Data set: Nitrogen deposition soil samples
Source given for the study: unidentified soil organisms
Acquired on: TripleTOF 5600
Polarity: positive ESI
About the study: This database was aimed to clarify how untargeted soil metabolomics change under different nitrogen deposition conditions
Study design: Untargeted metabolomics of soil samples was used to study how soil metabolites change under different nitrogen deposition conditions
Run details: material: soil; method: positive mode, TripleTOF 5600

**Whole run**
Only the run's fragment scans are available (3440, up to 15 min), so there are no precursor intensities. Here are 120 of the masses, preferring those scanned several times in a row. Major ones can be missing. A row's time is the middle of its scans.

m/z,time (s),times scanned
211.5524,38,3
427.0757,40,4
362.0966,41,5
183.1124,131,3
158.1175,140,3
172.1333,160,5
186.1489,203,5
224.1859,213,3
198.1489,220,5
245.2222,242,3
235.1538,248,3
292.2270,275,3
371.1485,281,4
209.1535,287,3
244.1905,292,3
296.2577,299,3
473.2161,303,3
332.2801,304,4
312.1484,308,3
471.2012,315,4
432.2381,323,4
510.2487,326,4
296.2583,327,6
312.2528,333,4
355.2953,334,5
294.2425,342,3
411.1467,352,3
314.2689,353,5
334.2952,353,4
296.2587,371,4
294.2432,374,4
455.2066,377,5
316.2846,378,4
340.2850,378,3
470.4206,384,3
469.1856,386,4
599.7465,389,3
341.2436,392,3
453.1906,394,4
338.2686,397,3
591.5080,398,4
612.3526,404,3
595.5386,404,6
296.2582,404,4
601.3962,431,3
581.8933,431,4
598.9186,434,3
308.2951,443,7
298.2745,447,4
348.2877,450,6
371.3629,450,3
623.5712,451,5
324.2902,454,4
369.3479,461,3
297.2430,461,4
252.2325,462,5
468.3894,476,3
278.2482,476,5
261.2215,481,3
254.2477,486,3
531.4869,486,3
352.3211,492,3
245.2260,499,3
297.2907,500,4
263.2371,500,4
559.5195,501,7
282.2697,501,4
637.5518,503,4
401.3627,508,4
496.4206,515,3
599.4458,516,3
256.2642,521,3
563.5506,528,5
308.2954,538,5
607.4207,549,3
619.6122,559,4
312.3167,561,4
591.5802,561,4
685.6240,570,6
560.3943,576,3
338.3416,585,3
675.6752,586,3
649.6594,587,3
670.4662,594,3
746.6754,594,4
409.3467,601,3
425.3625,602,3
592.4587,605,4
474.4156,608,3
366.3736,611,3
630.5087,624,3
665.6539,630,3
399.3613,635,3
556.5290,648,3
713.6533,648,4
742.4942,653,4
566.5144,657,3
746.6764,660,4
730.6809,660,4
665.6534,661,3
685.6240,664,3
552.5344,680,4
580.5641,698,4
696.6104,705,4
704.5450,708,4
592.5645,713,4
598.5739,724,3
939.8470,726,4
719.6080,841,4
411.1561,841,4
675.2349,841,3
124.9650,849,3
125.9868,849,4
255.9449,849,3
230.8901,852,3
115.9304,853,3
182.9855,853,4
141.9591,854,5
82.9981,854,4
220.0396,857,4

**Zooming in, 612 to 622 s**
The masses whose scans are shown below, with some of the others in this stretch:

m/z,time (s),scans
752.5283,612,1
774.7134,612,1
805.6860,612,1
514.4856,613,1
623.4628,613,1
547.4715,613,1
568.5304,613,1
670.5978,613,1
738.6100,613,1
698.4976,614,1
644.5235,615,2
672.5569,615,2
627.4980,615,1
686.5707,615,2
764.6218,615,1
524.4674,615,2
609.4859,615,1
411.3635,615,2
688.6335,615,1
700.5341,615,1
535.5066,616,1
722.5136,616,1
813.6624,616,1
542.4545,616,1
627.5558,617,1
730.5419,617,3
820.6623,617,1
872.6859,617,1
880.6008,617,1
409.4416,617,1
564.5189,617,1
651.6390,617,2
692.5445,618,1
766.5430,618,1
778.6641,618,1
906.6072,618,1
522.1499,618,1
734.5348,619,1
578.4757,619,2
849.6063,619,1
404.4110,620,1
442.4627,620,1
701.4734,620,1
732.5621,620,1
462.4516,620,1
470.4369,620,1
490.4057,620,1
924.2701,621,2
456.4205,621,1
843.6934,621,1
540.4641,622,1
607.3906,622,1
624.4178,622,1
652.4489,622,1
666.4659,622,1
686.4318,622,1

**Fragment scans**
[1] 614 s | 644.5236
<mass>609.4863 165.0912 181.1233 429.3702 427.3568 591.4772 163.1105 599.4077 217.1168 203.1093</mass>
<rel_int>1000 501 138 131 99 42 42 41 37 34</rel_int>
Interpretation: Neutral losses: H2O + NH3 to 609.4863. Fragment formulas: 609.4863 C40H65O4+, 429.3702 C29H49O2+, 181.1233 C11H17O2+, 165.0912 C10H13O2+. Likely formula C40H66O5 ([M+NH4]+, ion C40H70NO5+). Likely class: Prenol lipids.

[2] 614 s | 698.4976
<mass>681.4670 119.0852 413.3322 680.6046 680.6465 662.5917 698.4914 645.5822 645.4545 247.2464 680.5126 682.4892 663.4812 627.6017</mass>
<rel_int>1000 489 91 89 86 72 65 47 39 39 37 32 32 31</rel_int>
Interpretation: Neutral losses: NH3 to 681.4670. Assigned ions: 681.4670 C42H65O7+, 119.0852 C9H11+. Tentative composition C42H68NO7+.
Candidates for C42H64O7 [M+NH4]+, with the chance of each:
  CCCCCCCCCCCCCCCCCC(=O)OCC(O)C1OC(c2ccc(C)c(C)c2)OC2COC(c3ccc(C)c(C)c3)OC21 (0.13)
  something else (0.87)

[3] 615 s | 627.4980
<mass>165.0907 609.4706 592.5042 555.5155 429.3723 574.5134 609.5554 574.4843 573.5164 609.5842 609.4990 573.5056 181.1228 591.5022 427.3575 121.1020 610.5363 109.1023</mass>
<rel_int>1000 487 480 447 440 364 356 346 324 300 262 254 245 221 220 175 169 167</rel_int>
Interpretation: The ion is C40H67O5+. This ion alone may not settle the call.

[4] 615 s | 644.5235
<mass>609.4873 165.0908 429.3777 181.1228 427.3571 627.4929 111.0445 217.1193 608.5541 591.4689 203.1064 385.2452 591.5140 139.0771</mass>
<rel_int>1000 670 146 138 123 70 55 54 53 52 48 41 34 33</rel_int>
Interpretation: Neutral losses: H2O + NH3 to 609.4873. Assigned product ions: 609.4873 C40H65O4+, 427.3571 C29H47O2+, 181.1228 C11H17O2+, 165.0908 C10H13O2+. Likely formula C40H66O5 ([M+NH4]+, ion C40H70NO5+). Likely class: Prenol lipids.

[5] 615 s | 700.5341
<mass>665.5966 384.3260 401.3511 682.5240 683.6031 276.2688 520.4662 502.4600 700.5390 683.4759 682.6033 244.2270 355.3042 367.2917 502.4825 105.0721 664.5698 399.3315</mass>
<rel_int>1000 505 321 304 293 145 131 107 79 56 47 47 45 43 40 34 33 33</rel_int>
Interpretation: Neutral losses: H2O to 682.5240. Assigned ions: 682.5240 C39H72NO8+, 502.4825 C30H64NO4+, 502.4600 C33H60NO2+, 384.3260 C26H42NO+, 276.2688 C19H34N+, 244.2270 C14H30NO2+. Tentative composition C39H74NO9+.

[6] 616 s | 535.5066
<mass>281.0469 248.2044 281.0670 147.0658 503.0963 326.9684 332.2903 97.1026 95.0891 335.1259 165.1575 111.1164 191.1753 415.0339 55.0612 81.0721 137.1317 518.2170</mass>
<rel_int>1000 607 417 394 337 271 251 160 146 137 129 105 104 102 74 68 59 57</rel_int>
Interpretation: Fragments with one fitting formula: 111.1164 C8H15+, 97.1026 C7H13+. No confident formula. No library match.

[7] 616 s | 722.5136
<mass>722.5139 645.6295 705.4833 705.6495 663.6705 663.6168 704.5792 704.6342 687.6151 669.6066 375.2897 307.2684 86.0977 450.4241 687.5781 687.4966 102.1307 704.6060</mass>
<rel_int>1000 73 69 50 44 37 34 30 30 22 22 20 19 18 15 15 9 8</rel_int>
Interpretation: Neutral losses: NH3 to 705.4833. Tentative composition C39H73NNaO9+. This ion alone may not settle the call.

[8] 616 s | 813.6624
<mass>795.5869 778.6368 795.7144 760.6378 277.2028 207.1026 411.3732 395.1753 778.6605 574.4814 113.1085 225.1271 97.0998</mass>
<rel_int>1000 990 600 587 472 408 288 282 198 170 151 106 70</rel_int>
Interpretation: Fragments with one fitting formula: 113.1085 C6H13N2+, 97.0998 C7H13+. No confident formula. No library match.

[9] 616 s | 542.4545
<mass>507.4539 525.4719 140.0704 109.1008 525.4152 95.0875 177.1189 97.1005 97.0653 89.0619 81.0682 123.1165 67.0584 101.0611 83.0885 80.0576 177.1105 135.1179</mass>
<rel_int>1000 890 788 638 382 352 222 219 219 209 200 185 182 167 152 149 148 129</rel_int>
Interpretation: Fragments with one fitting formula: 135.1179 C10H15+, 101.0611 C5H9O2+, 97.1005 C7H13+. No confident formula. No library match.

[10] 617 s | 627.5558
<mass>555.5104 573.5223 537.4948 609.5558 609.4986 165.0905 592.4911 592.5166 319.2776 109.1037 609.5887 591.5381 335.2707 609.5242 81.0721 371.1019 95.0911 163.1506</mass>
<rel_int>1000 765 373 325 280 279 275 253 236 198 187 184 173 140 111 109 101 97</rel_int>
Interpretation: Neutral losses: 2 H2O to 591.5381, 3 H2O to 573.5223. Fragment formulas: 591.5381 C38H71O4+, 573.5223 C38H69O3+, 555.5104 C38H67O2+, 165.0905 C10H13O2+. Tentative composition C38H75O6+.

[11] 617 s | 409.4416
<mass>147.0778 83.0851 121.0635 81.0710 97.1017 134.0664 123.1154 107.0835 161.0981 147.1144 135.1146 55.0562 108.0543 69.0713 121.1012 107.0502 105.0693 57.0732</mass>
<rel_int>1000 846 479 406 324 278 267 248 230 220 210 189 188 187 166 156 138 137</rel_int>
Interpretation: Fragments with one fitting formula: 121.1012 C9H13+, 97.1017 C7H13+, 83.0851 C6H11+, 81.0710 C6H9+, 69.0713 C5H9+. No confident formula. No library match.

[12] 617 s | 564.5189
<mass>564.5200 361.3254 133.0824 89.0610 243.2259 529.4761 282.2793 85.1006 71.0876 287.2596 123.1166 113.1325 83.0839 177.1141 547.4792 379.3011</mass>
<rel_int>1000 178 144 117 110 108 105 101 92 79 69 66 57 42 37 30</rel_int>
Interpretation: Peaks explained: 287.2596 C17H35O3+, 282.2793 C18H36NO+, 123.1166 C9H15+, 113.1325 C8H17+, 85.1006 C6H13+. Tentative composition C32H70NO6+.

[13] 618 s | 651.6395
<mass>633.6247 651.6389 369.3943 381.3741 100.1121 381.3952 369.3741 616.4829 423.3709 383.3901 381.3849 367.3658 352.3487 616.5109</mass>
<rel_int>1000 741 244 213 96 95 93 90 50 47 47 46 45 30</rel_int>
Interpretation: Peaks explained: 633.6247 C41H81N2O2+, 381.3741 C25H49O2+, 369.3741 C24H49O2+, 100.1121 C6H14N+. Likely formula C41H82N2O3 ([M+H]+, ion C41H83N2O3+). Likely class: Fatty Acyls.

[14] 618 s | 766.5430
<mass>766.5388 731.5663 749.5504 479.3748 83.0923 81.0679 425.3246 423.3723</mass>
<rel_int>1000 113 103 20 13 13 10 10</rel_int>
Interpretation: Tentative composition C41H77NNaO10+. This ion alone may not settle the call.

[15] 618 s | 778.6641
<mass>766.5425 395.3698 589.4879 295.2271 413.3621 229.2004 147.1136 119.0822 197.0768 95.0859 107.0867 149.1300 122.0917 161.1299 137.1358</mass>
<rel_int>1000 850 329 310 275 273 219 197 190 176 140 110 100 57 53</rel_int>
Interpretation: Fragments with one fitting formula: 107.0867 C8H11+, 95.0859 C7H11+. No confident formula. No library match.

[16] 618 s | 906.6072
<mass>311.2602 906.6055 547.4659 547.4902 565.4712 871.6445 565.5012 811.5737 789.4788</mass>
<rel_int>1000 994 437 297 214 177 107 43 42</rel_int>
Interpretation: Probably PI 38:3, C47H85O13P, as [M+NH4]+. This scan alone may not settle the call.

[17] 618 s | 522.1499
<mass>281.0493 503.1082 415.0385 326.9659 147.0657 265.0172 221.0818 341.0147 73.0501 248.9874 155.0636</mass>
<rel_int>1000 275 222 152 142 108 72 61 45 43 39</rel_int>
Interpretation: Reads as siloxane background ion.

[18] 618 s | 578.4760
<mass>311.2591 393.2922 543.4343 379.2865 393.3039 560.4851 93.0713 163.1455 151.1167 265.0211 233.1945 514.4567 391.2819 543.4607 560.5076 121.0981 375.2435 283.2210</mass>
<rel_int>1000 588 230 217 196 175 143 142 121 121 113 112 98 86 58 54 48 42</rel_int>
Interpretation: Neutral losses: CH2O2 + H2O to 514.4567. Tentative composition C35H64NO5+.

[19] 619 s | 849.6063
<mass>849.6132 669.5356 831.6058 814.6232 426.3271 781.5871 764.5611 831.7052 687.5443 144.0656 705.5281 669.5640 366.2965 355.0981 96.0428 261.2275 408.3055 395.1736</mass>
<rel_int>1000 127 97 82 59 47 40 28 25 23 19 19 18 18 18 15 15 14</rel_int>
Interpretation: Fragments with one fitting formula: 144.0656 C6H10NO3+. No confident formula. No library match.

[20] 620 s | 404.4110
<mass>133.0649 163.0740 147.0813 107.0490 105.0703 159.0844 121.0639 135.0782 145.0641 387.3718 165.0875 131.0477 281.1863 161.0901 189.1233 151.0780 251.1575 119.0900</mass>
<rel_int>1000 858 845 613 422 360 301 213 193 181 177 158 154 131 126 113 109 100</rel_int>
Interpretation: Fragments with one fitting formula: 105.0703 C8H9+. No confident formula. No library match.

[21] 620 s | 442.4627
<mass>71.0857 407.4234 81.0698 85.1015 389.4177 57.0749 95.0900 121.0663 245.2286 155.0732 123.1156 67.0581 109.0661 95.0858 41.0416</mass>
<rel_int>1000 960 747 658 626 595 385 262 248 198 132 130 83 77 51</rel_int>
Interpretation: Neutral losses: H2O + NH3 to 407.4234. Assigned ions: 407.4234 C28H55O+, 71.0857 C5H11+. Tentative composition C28H60NO2+. Likely class: Fatty Acyls.
Candidates for C28H56O2 [M+NH4]+, with the chance of each:
  octacosanoate, CCCCCCCCCCCCCCCCCCCCCCCCCCCC(=O)O (0.46)
  something else (0.54)

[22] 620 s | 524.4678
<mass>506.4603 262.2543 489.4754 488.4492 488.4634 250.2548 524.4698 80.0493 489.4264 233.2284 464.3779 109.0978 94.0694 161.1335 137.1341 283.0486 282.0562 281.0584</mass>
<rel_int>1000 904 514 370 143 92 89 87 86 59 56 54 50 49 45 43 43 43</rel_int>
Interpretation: Neutral losses: H2O to 506.4603, 2 H2O to 488.4492. A weak lead: Cer 32:2;O3, C32H61NO4, [M+H]+. This scan alone may not settle the call.

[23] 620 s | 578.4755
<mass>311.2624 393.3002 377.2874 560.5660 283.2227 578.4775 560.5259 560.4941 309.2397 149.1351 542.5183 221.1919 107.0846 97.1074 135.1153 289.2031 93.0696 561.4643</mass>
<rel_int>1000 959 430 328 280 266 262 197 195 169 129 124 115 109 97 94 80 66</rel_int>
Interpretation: Fragment formulas: 393.3002 C24H41O4+, 289.2031 C15H29O5+, 221.1919 C15H25O+, 107.0846 C8H11+. Tentative composition C35H64NO5+.

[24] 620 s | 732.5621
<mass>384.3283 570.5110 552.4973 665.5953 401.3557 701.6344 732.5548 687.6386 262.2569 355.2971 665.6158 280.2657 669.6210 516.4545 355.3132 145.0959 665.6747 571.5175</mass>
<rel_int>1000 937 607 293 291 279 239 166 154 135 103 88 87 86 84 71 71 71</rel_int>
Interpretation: Neutral losses: C6H10O5 to 570.5110, C6H12O6 to 552.4973. Assigned product ions: 570.5110 C34H68NO5+, 384.3283 C26H42NO+. Probably HexCer 34:1;O4, C40H77NO10, as [M+H]+.

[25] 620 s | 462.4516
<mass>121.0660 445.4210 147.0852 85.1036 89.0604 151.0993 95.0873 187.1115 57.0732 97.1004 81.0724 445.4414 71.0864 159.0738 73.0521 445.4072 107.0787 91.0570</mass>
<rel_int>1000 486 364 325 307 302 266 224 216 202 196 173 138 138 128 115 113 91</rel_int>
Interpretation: Fragments with one fitting formula: 121.0660 C8H9O+, 97.1004 C7H13+, 89.0604 C4H9O2+, 71.0864 C5H11+. No confident formula. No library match.

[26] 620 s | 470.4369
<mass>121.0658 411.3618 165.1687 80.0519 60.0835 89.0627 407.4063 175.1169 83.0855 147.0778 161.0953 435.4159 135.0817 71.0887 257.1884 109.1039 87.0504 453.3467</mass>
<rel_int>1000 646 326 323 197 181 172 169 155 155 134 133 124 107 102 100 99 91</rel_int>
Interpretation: Neutral losses: C3H9N to 411.3618. Fragments with one fitting formula: 83.0855 C6H11+. No confident formula. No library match.

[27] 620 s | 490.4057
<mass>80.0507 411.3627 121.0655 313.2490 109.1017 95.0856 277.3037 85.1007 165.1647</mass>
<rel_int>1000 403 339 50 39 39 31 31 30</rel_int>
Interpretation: Assigned ions: 411.3627 C29H47O+, 121.0655 C8H9O+, 80.0507 C5H6N+. Tentative composition C34H52NO+.

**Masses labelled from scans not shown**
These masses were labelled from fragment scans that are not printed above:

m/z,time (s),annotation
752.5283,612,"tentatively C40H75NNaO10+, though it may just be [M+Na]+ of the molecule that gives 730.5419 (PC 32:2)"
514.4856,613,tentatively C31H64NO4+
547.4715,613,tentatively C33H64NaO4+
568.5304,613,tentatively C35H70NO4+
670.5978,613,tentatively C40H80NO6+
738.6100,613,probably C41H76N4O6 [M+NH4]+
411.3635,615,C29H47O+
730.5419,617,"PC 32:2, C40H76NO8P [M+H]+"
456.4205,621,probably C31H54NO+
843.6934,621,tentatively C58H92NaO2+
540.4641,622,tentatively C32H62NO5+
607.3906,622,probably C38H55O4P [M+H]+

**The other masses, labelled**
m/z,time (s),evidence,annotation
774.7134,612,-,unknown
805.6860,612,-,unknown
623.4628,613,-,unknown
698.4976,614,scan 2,tentatively C42H68NO7+
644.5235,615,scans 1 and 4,probably C40H66O5 [M+NH4]+
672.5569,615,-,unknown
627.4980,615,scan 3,probably C40H67O5+
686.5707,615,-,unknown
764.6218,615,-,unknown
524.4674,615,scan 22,"tentatively Cer 32:2;O3, C32H61NO4 [M+H]+"
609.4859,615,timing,probably [M+H-H2O]+ of the molecule that gives 644.5235 (C40H66O5)
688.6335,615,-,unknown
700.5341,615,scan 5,tentatively C39H74NO9+
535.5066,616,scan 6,unknown
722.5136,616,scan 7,tentatively C39H73NNaO9+
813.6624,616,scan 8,unknown
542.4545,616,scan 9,unknown
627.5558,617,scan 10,tentatively C38H75O6+
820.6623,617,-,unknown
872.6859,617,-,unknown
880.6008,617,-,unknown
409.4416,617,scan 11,unknown
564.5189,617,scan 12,tentatively C32H70NO6+
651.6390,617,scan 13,probably C41H82N2O3 [M+H]+
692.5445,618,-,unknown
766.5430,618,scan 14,tentatively C41H77NNaO10+
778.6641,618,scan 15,unknown
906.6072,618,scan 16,"likely PI 38:3, C47H85O13P [M+NH4]+"
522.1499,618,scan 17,probably a siloxane background ion
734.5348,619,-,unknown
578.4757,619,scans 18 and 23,tentatively C35H64NO5+
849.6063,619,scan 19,unknown
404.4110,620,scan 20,unknown
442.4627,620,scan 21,tentatively C28H60NO2+
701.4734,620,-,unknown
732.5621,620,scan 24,"likely HexCer 34:1;O4, C40H77NO10 [M+H]+"
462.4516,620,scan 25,unknown
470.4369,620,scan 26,unknown
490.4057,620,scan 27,tentatively C34H52NO+
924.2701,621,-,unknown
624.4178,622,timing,probably [M+NH4]+ of the molecule that gives 607.3906 (C38H55O4P)
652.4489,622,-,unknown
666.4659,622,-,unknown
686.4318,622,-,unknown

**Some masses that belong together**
- At 615 s, 2 masses probably come from one molecule, C40H66O5: 644.5235 [M+NH4]+ and 609.4859 [M+H-H2O]+.
- At 622 s, 2 masses probably come from one molecule, C38H55O4P: 607.3906 [M+H]+ and 624.4178 [M+NH4]+.